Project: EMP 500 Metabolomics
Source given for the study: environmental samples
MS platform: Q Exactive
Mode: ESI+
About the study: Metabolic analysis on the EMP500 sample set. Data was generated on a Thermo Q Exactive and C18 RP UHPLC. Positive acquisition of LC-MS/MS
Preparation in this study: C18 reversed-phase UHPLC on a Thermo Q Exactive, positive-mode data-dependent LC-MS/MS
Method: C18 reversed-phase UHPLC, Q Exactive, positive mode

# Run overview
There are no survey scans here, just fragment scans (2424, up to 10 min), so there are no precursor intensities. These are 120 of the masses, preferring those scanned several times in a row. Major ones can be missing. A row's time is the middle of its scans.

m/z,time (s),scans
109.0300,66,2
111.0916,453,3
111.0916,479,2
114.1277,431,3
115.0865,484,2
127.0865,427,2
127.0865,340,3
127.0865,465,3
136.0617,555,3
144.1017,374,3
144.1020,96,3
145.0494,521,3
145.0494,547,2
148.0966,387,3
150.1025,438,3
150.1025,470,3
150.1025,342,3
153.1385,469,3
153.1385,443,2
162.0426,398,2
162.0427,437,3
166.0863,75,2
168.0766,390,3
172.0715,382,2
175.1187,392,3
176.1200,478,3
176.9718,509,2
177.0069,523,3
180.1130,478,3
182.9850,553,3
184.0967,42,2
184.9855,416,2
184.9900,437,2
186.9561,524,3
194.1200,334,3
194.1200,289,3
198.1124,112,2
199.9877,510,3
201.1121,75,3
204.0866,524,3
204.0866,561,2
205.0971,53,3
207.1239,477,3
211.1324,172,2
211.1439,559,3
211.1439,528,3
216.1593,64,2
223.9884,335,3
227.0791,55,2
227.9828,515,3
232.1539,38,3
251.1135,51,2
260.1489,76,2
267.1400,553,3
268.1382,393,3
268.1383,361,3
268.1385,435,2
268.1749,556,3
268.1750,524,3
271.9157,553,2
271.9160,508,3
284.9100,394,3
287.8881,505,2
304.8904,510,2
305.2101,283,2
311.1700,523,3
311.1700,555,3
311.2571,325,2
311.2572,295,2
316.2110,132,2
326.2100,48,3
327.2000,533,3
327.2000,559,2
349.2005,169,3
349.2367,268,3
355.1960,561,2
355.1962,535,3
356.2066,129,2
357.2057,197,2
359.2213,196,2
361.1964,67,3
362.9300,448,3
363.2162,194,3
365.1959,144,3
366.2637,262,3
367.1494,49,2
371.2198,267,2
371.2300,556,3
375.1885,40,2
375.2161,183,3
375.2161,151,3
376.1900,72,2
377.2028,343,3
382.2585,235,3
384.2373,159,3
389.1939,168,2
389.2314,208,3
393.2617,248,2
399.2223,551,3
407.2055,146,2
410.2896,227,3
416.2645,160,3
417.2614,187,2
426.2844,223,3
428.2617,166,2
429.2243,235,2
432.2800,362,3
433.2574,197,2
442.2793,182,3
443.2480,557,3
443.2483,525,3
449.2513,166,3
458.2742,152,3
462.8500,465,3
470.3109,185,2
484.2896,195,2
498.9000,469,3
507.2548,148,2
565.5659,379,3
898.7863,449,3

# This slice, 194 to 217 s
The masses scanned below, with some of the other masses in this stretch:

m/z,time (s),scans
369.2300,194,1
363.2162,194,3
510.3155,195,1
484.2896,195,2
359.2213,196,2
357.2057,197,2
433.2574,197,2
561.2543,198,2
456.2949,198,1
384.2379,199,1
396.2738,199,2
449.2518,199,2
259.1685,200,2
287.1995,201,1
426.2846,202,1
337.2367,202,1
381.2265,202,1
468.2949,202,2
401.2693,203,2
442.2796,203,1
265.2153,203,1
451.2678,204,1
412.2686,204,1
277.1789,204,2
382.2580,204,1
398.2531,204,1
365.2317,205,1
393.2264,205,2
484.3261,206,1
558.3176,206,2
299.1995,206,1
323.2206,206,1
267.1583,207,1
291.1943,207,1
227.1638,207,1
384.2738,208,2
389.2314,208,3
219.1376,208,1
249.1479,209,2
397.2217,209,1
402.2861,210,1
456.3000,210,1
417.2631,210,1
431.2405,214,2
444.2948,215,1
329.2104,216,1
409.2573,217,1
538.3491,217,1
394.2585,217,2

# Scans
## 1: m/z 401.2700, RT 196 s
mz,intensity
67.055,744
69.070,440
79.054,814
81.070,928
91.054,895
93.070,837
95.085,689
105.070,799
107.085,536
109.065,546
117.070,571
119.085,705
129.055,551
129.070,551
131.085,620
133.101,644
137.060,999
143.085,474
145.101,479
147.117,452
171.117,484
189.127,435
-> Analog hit: Prorenoate | CC12CCC(=O)C=C1C1CC1C1C2CCC2(C)C1CCC2(O)CCC(=O)O | [M+H]+ | delta +28.0313 | +C2H4. (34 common, 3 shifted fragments) Likely C25H36O4, observed as [M+H]+. The link is tentative.
Peak assignments:
- m/z 67.055 C5H7+
- m/z 69.070 C5H9+
- m/z 79.054 C6H7+
- m/z 81.070 C6H9+
- m/z 91.054 C7H7+
- m/z 93.070 C7H9+
- m/z 95.085 C7H11+
- m/z 105.070 C8H9+
- m/z 107.085 C8H11+
- m/z 109.065 C7H9O+
- m/z 117.070 C9H9+
- m/z 119.085 C9H11+
- m/z 129.070 C10H9+
- m/z 131.085 C10H11+
- m/z 133.101 C10H13+
- m/z 143.085 C11H11+
- m/z 145.101 C11H13+
- m/z 147.117 C11H15+
- m/z 171.117 C13H15+
- m/z 189.127 C13H17O+

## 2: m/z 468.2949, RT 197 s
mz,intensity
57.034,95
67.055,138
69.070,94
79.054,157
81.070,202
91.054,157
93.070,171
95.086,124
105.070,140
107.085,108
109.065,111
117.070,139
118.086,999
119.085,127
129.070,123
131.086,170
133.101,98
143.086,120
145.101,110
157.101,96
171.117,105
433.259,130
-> Ion formula C25H42NO7+; adduct and structure open.
Peak assignments:
- m/z 57.034 C3H5O+
- m/z 67.055 C5H7+
- m/z 69.070 C5H9+
- m/z 79.054 C6H7+
- m/z 81.070 C6H9+
- m/z 91.054 C7H7+
- m/z 93.070 C7H9+
- m/z 95.086 C7H11+
- m/z 105.070 C8H9+
- m/z 107.085 C8H11+
- m/z 109.065 C7H9O+
- m/z 117.070 C9H9+
- m/z 118.086 C5H12NO2+
- m/z 119.085 C9H11+
- m/z 129.070 C10H9+
- m/z 131.086 C10H11+
- m/z 133.101 C10H13+
- m/z 143.086 C11H11+
- m/z 145.101 C11H13+
- m/z 157.101 C12H13+
- m/z 171.117 C13H15+
- m/z 433.259 C25H37O6+ (H2O + NH3 lost)

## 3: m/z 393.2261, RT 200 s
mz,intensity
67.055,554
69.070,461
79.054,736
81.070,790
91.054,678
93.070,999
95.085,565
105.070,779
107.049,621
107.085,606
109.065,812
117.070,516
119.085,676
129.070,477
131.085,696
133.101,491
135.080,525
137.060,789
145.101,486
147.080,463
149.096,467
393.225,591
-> Ion C22H33O6+, likely [M+H]+ of C22H32O6; structure open.
Peak assignments:
- m/z 67.055 C5H7+
- m/z 69.070 C5H9+
- m/z 79.054 C6H7+
- m/z 81.070 C6H9+
- m/z 91.054 C7H7+
- m/z 93.070 C7H9+
- m/z 95.085 C7H11+
- m/z 105.070 C8H9+
- m/z 107.049 C7H7O+
- m/z 107.085 C8H11+
- m/z 109.065 C7H9O+
- m/z 117.070 C9H9+
- m/z 119.085 C9H11+
- m/z 129.070 C10H9+
- m/z 131.085 C10H11+
- m/z 133.101 C10H13+
- m/z 135.080 C9H11O+
- m/z 137.060 C8H9O2+
- m/z 145.101 C11H13+
- m/z 147.080 C10H11O+
- m/z 149.096 C10H13O+
- m/z 393.225 precursor

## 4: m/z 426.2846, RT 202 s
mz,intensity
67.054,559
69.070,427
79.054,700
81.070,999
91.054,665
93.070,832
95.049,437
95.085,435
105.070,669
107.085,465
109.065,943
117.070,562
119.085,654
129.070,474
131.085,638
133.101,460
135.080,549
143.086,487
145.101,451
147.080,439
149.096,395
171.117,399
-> Ion C23H40NO6+, likely [M+NH4]+ of C23H36O6; structure open.
Chance of each structure for C23H36O6 [M+NH4]+:
- CCC=CCC=CCC(O)C1CC(O)C(C=CC(O)CC=CCCC(=O)OC)O1: 0.10
- not listed: 0.90
Peak assignments:
- m/z 67.054 C5H7+
- m/z 69.070 C5H9+
- m/z 79.054 C6H7+
- m/z 81.070 C6H9+
- m/z 91.054 C7H7+
- m/z 93.070 C7H9+
- m/z 95.049 C6H7O+
- m/z 95.085 C7H11+
- m/z 105.070 C8H9+
- m/z 107.085 C8H11+
- m/z 109.065 C7H9O+
- m/z 117.070 C9H9+
- m/z 119.085 C9H11+
- m/z 129.070 C10H9+
- m/z 131.085 C10H11+
- m/z 133.101 C10H13+
- m/z 135.080 C9H11O+
- m/z 143.086 C11H11+
- m/z 145.101 C11H13+
- m/z 147.080 C10H11O+
- m/z 149.096 C10H13O+
- m/z 171.117 C13H15+

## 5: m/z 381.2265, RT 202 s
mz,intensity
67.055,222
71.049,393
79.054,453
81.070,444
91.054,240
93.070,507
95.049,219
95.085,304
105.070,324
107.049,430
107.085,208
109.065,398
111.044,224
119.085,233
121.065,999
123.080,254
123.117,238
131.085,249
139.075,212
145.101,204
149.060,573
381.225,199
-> Ion formula C21H33O6+; adduct and structure open.
Peak assignments:
- m/z 67.055 C5H7+
- m/z 71.049 C4H7O+
- m/z 79.054 C6H7+
- m/z 81.070 C6H9+
- m/z 91.054 C7H7+
- m/z 93.070 C7H9+
- m/z 95.049 C6H7O+
- m/z 95.085 C7H11+
- m/z 105.070 C8H9+
- m/z 107.049 C7H7O+
- m/z 107.085 C8H11+
- m/z 109.065 C7H9O+
- m/z 111.044 C6H7O2+
- m/z 119.085 C9H11+
- m/z 121.065 C8H9O+
- m/z 123.080 C8H11O+
- m/z 123.117 C9H15+
- m/z 131.085 C10H11+
- m/z 139.075 C8H11O2+
- m/z 145.101 C11H13+
- m/z 149.060 C9H9O2+
- m/z 381.225 precursor

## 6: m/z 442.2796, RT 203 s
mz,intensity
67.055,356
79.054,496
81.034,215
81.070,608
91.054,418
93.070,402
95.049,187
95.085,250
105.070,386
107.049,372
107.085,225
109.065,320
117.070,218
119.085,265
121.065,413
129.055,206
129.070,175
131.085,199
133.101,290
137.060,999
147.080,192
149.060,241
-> Level 3: related to the [M+NH4]+ ion of Limaprost, CCCCC(C)CC(O)C=CC1C(O)CC(=O)C1CCCCC=CC(=O)O, with +CO2 (+43.9898 Da). (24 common, 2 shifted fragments) Ion C23H40NO7+, neutral C23H36O7. The formula is firmer than the structure.
Peak assignments:
- m/z 67.055 C5H7+
- m/z 79.054 C6H7+
- m/z 81.070 C6H9+
- m/z 91.054 C7H7+
- m/z 93.070 C7H9+
- m/z 95.049 C6H7O+
- m/z 95.085 C7H11+
- m/z 105.070 C8H9+
- m/z 107.049 C7H7O+
- m/z 107.085 C8H11+
- m/z 117.070 C9H9+
- m/z 119.085 C9H11+
- m/z 121.065 C8H9O+
- m/z 129.070 C10H9+
- m/z 131.085 C10H11+
- m/z 133.101 C10H13+
- m/z 137.060 C8H9O2+
- m/z 149.060 C9H9O2+

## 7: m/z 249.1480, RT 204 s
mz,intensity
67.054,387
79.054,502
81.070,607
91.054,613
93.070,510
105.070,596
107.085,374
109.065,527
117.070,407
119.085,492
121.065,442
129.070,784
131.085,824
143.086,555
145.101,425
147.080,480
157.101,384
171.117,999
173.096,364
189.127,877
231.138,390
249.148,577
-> Ion formula C15H21O3+; adduct and structure open.
Peak assignments:
- m/z 67.054 C5H7+
- m/z 79.054 C6H7+
- m/z 81.070 C6H9+
- m/z 91.054 C7H7+
- m/z 93.070 C7H9+
- m/z 105.070 C8H9+
- m/z 107.085 C8H11+
- m/z 109.065 C7H9O+
- m/z 117.070 C9H9+
- m/z 119.085 C9H11+
- m/z 121.065 C8H9O+
- m/z 129.070 C10H9+
- m/z 131.085 C10H11+
- m/z 143.086 C11H11+
- m/z 145.101 C11H13+
- m/z 147.080 C10H11O+
- m/z 157.101 C12H13+ (C3H8O3 lost)
- m/z 171.117 C13H15+ (C2H6O3 lost)
- m/z 173.096 C12H13O+ (C3H8O2 lost)
- m/z 189.127 C13H17O+ (C2H4O2 lost)
- m/z 231.138 C15H19O2+ (H2O lost)
- m/z 249.148 precursor

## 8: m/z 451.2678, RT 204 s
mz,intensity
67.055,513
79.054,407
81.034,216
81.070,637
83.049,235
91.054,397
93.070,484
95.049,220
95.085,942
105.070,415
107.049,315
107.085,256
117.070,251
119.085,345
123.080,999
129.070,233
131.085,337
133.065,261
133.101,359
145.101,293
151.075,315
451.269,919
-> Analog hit: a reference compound | COC1OC(O)C2(CCC3(O2)C(C)CC2OC(=O)C4(C)CCCC3(C)C24)C1O | [M+H]+ | delta +54.0470 | +C4H6. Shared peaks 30, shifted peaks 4. Likely C25H38O7, observed as [M+H]+. The scaffold is a hypothesis.
Peak assignments:
- m/z 67.055 C5H7+
- m/z 79.054 C6H7+
- m/z 81.034 C5H5O+
- m/z 81.070 C6H9+
- m/z 83.049 C5H7O+
- m/z 91.054 C7H7+
- m/z 93.070 C7H9+
- m/z 95.049 C6H7O+
- m/z 95.085 C7H11+
- m/z 105.070 C8H9+
- m/z 107.085 C8H11+
- m/z 117.070 C9H9+
- m/z 119.085 C9H11+
- m/z 123.080 C8H11O+
- m/z 129.070 C10H9+
- m/z 131.085 C10H11+
- m/z 133.065 C9H9O+
- m/z 133.101 C10H13+
- m/z 145.101 C11H13+
- m/z 451.269 precursor

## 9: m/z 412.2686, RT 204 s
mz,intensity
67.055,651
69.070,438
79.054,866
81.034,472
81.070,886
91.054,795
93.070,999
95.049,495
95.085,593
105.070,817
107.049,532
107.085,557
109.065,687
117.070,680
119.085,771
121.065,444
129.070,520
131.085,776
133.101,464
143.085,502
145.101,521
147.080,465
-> Ion C22H38NO6+, likely [M+NH4]+ of C22H34O6; structure open.
Peak assignments:
- m/z 67.055 C5H7+
- m/z 69.070 C5H9+
- m/z 79.054 C6H7+
- m/z 81.034 C5H5O+
- m/z 81.070 C6H9+
- m/z 91.054 C7H7+
- m/z 93.070 C7H9+
- m/z 95.049 C6H7O+
- m/z 95.085 C7H11+
- m/z 105.070 C8H9+
- m/z 107.049 C7H7O+
- m/z 107.085 C8H11+
- m/z 109.065 C7H9O+
- m/z 117.070 C9H9+
- m/z 119.085 C9H11+
- m/z 121.065 C8H9O+
- m/z 129.070 C10H9+
- m/z 131.085 C10H11+
- m/z 133.101 C10H13+
- m/z 143.085 C11H11+
- m/z 145.101 C11H13+
- m/z 147.080 C10H11O+

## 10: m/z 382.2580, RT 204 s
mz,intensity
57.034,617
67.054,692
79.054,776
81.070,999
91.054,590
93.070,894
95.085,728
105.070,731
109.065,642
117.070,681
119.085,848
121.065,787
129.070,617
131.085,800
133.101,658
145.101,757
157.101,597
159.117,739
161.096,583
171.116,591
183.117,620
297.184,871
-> Ion formula C21H36NO5+; adduct and structure open.
Peak assignments:
- m/z 57.034 C3H5O+
- m/z 67.054 C5H7+
- m/z 79.054 C6H7+
- m/z 81.070 C6H9+
- m/z 91.054 C7H7+
- m/z 93.070 C7H9+
- m/z 95.085 C7H11+
- m/z 105.070 C8H9+
- m/z 109.065 C7H9O+
- m/z 117.070 C9H9+
- m/z 119.085 C9H11+
- m/z 121.065 C8H9O+
- m/z 129.070 C10H9+
- m/z 131.085 C10H11+
- m/z 133.101 C10H13+
- m/z 145.101 C11H13+
- m/z 157.101 C12H13+
- m/z 159.117 C12H15+
- m/z 161.096 C11H13O+
- m/z 171.116 C13H15+
- m/z 183.117 C14H15+
- m/z 297.184 C20H25O2+

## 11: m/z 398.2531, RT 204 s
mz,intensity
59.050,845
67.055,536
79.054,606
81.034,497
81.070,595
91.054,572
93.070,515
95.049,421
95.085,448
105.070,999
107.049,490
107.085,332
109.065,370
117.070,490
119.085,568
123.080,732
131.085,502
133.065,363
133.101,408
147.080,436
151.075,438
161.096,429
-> Ion C21H36NO6+, likely [M+NH4]+ of C21H32O6; structure open.
Peak assignments:
- m/z 59.050 C3H7O+
- m/z 67.055 C5H7+
- m/z 79.054 C6H7+
- m/z 81.034 C5H5O+
- m/z 81.070 C6H9+
- m/z 91.054 C7H7+
- m/z 93.070 C7H9+
- m/z 95.049 C6H7O+
- m/z 95.085 C7H11+
- m/z 105.070 C8H9+
- m/z 107.049 C7H7O+
- m/z 107.085 C8H11+
- m/z 109.065 C7H9O+
- m/z 117.070 C9H9+
- m/z 119.085 C9H11+
- m/z 123.080 C8H11O+
- m/z 131.085 C10H11+
- m/z 133.065 C9H9O+
- m/z 133.101 C10H13+
- m/z 147.080 C10H11O+
- m/z 151.075 C9H11O2+
- m/z 161.096 C11H13O+

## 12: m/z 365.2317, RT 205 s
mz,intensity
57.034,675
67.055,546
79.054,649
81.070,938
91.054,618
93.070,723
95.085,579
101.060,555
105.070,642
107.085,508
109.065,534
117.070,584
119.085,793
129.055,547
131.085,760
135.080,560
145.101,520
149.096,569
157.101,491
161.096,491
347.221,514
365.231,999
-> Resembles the [M+H]+ spectrum of 7-hydroxy-1,4a-dimethyl-9-oxo-7-propan-2-yl-2,3,4,4b,5,6,10,10a-octahydrophenanthrene-1-carboxylic acid (CC(C)C1(O)C=C2C(=O)CC3C(C)(C(=O)O)CCCC3(C)C2CC1, m/z 335.2217); the precursor differs by +CH2O. 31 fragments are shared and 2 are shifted. That gives C21H32O5 ([M+H]+). Treat the relationship as a lead only.
Peak assignments:
- m/z 67.055 C5H7+
- m/z 79.054 C6H7+
- m/z 81.070 C6H9+
- m/z 91.054 C7H7+
- m/z 93.070 C7H9+
- m/z 95.085 C7H11+
- m/z 105.070 C8H9+
- m/z 107.085 C8H11+
- m/z 109.065 C7H9O+
- m/z 117.070 C9H9+
- m/z 119.085 C9H11+
- m/z 131.085 C10H11+
- m/z 135.080 C9H11O+
- m/z 145.101 C11H13+
- m/z 149.096 C10H13O+
- m/z 157.101 C12H13+
- m/z 161.096 C11H13O+
- m/z 365.231 precursor

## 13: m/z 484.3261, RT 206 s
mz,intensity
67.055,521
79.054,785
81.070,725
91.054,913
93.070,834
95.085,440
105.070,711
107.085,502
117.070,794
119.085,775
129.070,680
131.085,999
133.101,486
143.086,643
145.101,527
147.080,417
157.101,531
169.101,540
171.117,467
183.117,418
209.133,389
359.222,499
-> Ion C26H46NO7+, likely [M+NH4]+ of C26H42O7; structure open.
Peak assignments:
- m/z 67.055 C5H7+
- m/z 79.054 C6H7+
- m/z 81.070 C6H9+
- m/z 91.054 C7H7+
- m/z 93.070 C7H9+
- m/z 95.085 C7H11+
- m/z 105.070 C8H9+
- m/z 107.085 C8H11+
- m/z 117.070 C9H9+
- m/z 119.085 C9H11+
- m/z 129.070 C10H9+
- m/z 131.085 C10H11+
- m/z 133.101 C10H13+
- m/z 143.086 C11H11+
- m/z 145.101 C11H13+
- m/z 147.080 C10H11O+
- m/z 157.101 C12H13+
- m/z 169.101 C13H13+
- m/z 171.117 C13H15+
- m/z 183.117 C14H15+
- m/z 209.133 C16H17+

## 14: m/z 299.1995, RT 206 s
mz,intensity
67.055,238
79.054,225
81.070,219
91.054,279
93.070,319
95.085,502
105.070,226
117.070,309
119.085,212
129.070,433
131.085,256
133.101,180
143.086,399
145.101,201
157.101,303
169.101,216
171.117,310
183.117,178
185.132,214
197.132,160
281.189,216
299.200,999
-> Ion formula C20H27O2+; adduct and structure open.
Peak assignments:
- m/z 67.055 C5H7+
- m/z 79.054 C6H7+
- m/z 81.070 C6H9+
- m/z 91.054 C7H7+
- m/z 93.070 C7H9+
- m/z 95.085 C7H11+
- m/z 105.070 C8H9+
- m/z 117.070 C9H9+
- m/z 119.085 C9H11+
- m/z 129.070 C10H9+
- m/z 131.085 C10H11+
- m/z 133.101 C10H13+
- m/z 143.086 C11H11+
- m/z 145.101 C11H13+
- m/z 157.101 C12H13+
- m/z 169.101 C13H13+
- m/z 171.117 C13H15+
- m/z 183.117 C14H15+
- m/z 185.132 C14H17+
- m/z 197.132 C15H17+
- m/z 281.189 C20H25O+ (H2O lost)
- m/z 299.200 precursor

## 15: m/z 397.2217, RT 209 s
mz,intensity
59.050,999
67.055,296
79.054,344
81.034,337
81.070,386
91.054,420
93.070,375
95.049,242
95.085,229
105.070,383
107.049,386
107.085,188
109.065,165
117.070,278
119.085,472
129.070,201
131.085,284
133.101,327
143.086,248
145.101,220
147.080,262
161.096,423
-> Ion C21H33O7+, likely [M+H]+ of C21H32O7; structure open.
Peak assignments:
- m/z 59.050 C3H7O+
- m/z 67.055 C5H7+
- m/z 79.054 C6H7+
- m/z 81.034 C5H5O+
- m/z 81.070 C6H9+
- m/z 91.054 C7H7+
- m/z 93.070 C7H9+
- m/z 95.049 C6H7O+
- m/z 95.085 C7H11+
- m/z 105.070 C8H9+
- m/z 107.049 C7H7O+
- m/z 107.085 C8H11+
- m/z 109.065 C7H9O+
- m/z 117.070 C9H9+
- m/z 119.085 C9H11+
- m/z 129.070 C10H9+
- m/z 131.085 C10H11+
- m/z 133.101 C10H13+
- m/z 143.086 C11H11+
- m/z 145.101 C11H13+
- m/z 147.080 C10H11O+
- m/z 161.096 C11H13O+

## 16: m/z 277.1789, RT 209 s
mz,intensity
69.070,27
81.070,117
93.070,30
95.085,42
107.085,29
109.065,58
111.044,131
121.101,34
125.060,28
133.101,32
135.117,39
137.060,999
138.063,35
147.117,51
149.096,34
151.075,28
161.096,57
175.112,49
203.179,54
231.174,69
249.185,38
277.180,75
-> Ion formula C17H25O3+; adduct and structure open.
Peak assignments:
- m/z 81.070 C6H9+
- m/z 95.085 C7H11+
- m/z 109.065 C7H9O+
- m/z 111.044 C6H7O2+
- m/z 137.060 C8H9O2+
- m/z 147.117 C11H15+
- m/z 161.096 C11H13O+
- m/z 175.112 C12H15O+
- m/z 203.179 C15H23+ (C2H2O3 lost)
- m/z 231.174 C16H23O+ (CH2O2 lost)
- m/z 277.180 precursor

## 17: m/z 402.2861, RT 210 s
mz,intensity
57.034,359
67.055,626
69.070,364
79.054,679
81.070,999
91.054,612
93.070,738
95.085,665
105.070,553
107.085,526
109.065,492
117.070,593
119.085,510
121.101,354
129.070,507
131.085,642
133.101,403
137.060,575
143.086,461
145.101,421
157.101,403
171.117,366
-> Ion C21H40NO6+, likely [M+NH4]+ of C21H36O6; structure open.
Peak assignments:
- m/z 57.034 C3H5O+
- m/z 67.055 C5H7+
- m/z 69.070 C5H9+
- m/z 79.054 C6H7+
- m/z 81.070 C6H9+
- m/z 91.054 C7H7+
- m/z 93.070 C7H9+
- m/z 95.085 C7H11+
- m/z 105.070 C8H9+
- m/z 107.085 C8H11+
- m/z 109.065 C7H9O+
- m/z 117.070 C9H9+
- m/z 119.085 C9H11+
- m/z 121.101 C9H13+
- m/z 129.070 C10H9+
- m/z 131.085 C10H11+
- m/z 133.101 C10H13+
- m/z 137.060 C8H9O2+
- m/z 143.086 C11H11+
- m/z 145.101 C11H13+
- m/z 157.101 C12H13+
- m/z 171.117 C13H15+

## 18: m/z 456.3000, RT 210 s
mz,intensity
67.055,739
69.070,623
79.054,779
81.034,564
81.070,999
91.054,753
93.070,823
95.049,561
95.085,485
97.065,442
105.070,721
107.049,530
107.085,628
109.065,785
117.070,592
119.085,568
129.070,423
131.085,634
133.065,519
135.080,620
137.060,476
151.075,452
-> Small ions: 131.085 C10H11+, 129.070 C10H9+, 119.085 C9H11+, 117.070 C9H9+, 109.065 C7H9O+, 107.085 C8H11+, 107.049 C7H7O+, 105.070 C8H9+, 97.065 C6H9O+, 95.085 C7H11+, 95.049 C6H7O+, 93.070 C7H9+, 91.054 C7H7+, 81.070 C6H9+, 81.034 C5H5O+, 79.054 C6H7+, 69.070 C5H9+, 67.055 C5H7+. Possible markers: 91.054 (benzyl or tropylium).

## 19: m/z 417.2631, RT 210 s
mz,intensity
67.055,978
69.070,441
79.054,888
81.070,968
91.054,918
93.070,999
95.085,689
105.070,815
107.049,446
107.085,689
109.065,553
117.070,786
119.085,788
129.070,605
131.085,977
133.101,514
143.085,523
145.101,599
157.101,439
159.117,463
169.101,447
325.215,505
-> Ion formula C25H37O5+; adduct and structure open.
Peak assignments:
- m/z 67.055 C5H7+
- m/z 69.070 C5H9+
- m/z 79.054 C6H7+
- m/z 81.070 C6H9+
- m/z 91.054 C7H7+
- m/z 93.070 C7H9+
- m/z 95.085 C7H11+
- m/z 105.070 C8H9+
- m/z 107.049 C7H7O+
- m/z 107.085 C8H11+
- m/z 109.065 C7H9O+
- m/z 117.070 C9H9+
- m/z 119.085 C9H11+
- m/z 129.070 C10H9+
- m/z 131.085 C10H11+
- m/z 133.101 C10H13+
- m/z 143.085 C11H11+
- m/z 145.101 C11H13+
- m/z 157.101 C12H13+
- m/z 159.117 C12H15+
- m/z 169.101 C13H13+
- m/z 325.215 C22H29O2+ (C3H8O3 lost)

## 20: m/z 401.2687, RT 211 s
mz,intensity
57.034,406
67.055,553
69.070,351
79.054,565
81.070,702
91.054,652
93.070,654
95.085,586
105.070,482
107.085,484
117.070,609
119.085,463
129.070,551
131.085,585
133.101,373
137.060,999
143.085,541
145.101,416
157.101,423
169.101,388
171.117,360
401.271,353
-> Ion formula C25H37O4+; adduct and structure open.
Peak assignments:
- m/z 57.034 C3H5O+
- m/z 67.055 C5H7+
- m/z 69.070 C5H9+
- m/z 79.054 C6H7+
- m/z 81.070 C6H9+
- m/z 91.054 C7H7+
- m/z 93.070 C7H9+
- m/z 95.085 C7H11+
- m/z 105.070 C8H9+
- m/z 107.085 C8H11+
- m/z 117.070 C9H9+
- m/z 119.085 C9H11+
- m/z 129.070 C10H9+
- m/z 131.085 C10H11+
- m/z 133.101 C10H13+
- m/z 137.060 C8H9O2+
- m/z 143.085 C11H11+
- m/z 145.101 C11H13+
- m/z 157.101 C12H13+
- m/z 169.101 C13H13+
- m/z 171.117 C13H15+
- m/z 401.271 precursor

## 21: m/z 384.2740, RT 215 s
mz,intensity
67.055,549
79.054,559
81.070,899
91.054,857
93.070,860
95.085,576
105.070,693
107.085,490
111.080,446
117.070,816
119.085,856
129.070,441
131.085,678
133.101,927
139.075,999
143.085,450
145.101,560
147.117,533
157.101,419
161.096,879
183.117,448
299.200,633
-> Ion C21H38NO5+, likely [M+NH4]+ of C21H34O5; structure open.
Peak assignments:
- m/z 67.055 C5H7+
- m/z 79.054 C6H7+
- m/z 81.070 C6H9+
- m/z 91.054 C7H7+
- m/z 93.070 C7H9+
- m/z 95.085 C7H11+
- m/z 105.070 C8H9+
- m/z 107.085 C8H11+
- m/z 111.080 C7H11O+
- m/z 117.070 C9H9+
- m/z 119.085 C9H11+
- m/z 129.070 C10H9+
- m/z 131.085 C10H11+
- m/z 133.101 C10H13+
- m/z 139.075 C8H11O2+
- m/z 143.085 C11H11+
- m/z 145.101 C11H13+
- m/z 147.117 C11H15+
- m/z 157.101 C12H13+
- m/z 161.096 C11H13O+
- m/z 183.117 C14H15+
- m/z 299.200 C20H27O2+

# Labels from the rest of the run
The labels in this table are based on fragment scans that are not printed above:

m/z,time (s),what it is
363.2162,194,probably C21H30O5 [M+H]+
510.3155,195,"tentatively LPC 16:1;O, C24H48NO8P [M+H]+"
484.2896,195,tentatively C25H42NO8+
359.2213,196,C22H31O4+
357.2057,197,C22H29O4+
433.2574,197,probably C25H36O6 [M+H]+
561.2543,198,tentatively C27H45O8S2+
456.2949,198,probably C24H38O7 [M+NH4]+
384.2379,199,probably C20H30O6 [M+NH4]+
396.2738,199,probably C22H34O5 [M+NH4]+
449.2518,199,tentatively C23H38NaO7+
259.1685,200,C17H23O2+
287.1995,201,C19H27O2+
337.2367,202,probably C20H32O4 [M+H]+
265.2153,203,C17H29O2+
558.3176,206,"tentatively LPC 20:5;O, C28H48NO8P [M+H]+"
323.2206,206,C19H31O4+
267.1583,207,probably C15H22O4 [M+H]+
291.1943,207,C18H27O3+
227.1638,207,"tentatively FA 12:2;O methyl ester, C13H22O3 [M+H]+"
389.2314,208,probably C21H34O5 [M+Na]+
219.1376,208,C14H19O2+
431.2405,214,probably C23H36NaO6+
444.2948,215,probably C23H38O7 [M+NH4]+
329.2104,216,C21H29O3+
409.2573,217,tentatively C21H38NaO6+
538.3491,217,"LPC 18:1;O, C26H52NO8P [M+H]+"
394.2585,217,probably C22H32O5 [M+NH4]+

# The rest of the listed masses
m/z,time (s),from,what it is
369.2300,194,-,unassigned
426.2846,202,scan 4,probably C23H36O6 [M+NH4]+
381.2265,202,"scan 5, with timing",probably [M+H]+ of the molecule that gives 398.2531 (C21H32O6)
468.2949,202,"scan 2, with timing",probably [M+NH4]+ of the molecule that gives 451.2678 (C25H38O7)
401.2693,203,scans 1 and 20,probably C25H36O4 [M+H]+
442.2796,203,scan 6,probably C23H36O7 [M+NH4]+
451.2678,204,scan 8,probably C25H38O7 [M+H]+
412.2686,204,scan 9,probably C22H34O6 [M+NH4]+
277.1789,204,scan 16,C17H25O3+
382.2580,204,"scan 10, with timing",probably [M+NH4]+ of the molecule that gives 365.2317 (C21H32O5)
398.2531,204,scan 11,probably C21H32O6 [M+NH4]+
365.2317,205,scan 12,probably C21H32O5 [M+H]+
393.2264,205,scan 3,probably C22H32O6 [M+H]+
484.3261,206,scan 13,probably C26H42O7 [M+NH4]+
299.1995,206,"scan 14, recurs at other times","C20H27O2+ (perhaps background, or a peak's tail)"
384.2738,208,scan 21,probably C21H34O5 [M+NH4]+
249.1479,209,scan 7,"C15H21O3+, in a PEG-type series, so probably a contaminant"
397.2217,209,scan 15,probably C21H32O7 [M+H]+
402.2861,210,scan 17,probably C21H36O6 [M+NH4]+
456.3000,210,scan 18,unassigned
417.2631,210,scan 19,C25H37O5+

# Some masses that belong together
- At 204 s, 2 masses probably come from one molecule, C25H38O7: 451.2678 [M+H]+ and 468.2949 [M+NH4]+.
- At 204 s, 2 masses probably come from one molecule, C21H32O6: 398.2531 [M+NH4]+ and 381.2265 [M+H]+.
- At 205 s, 2 masses probably come from one molecule, C21H32O5: 365.2317 [M+H]+ and 382.2580 [M+NH4]+.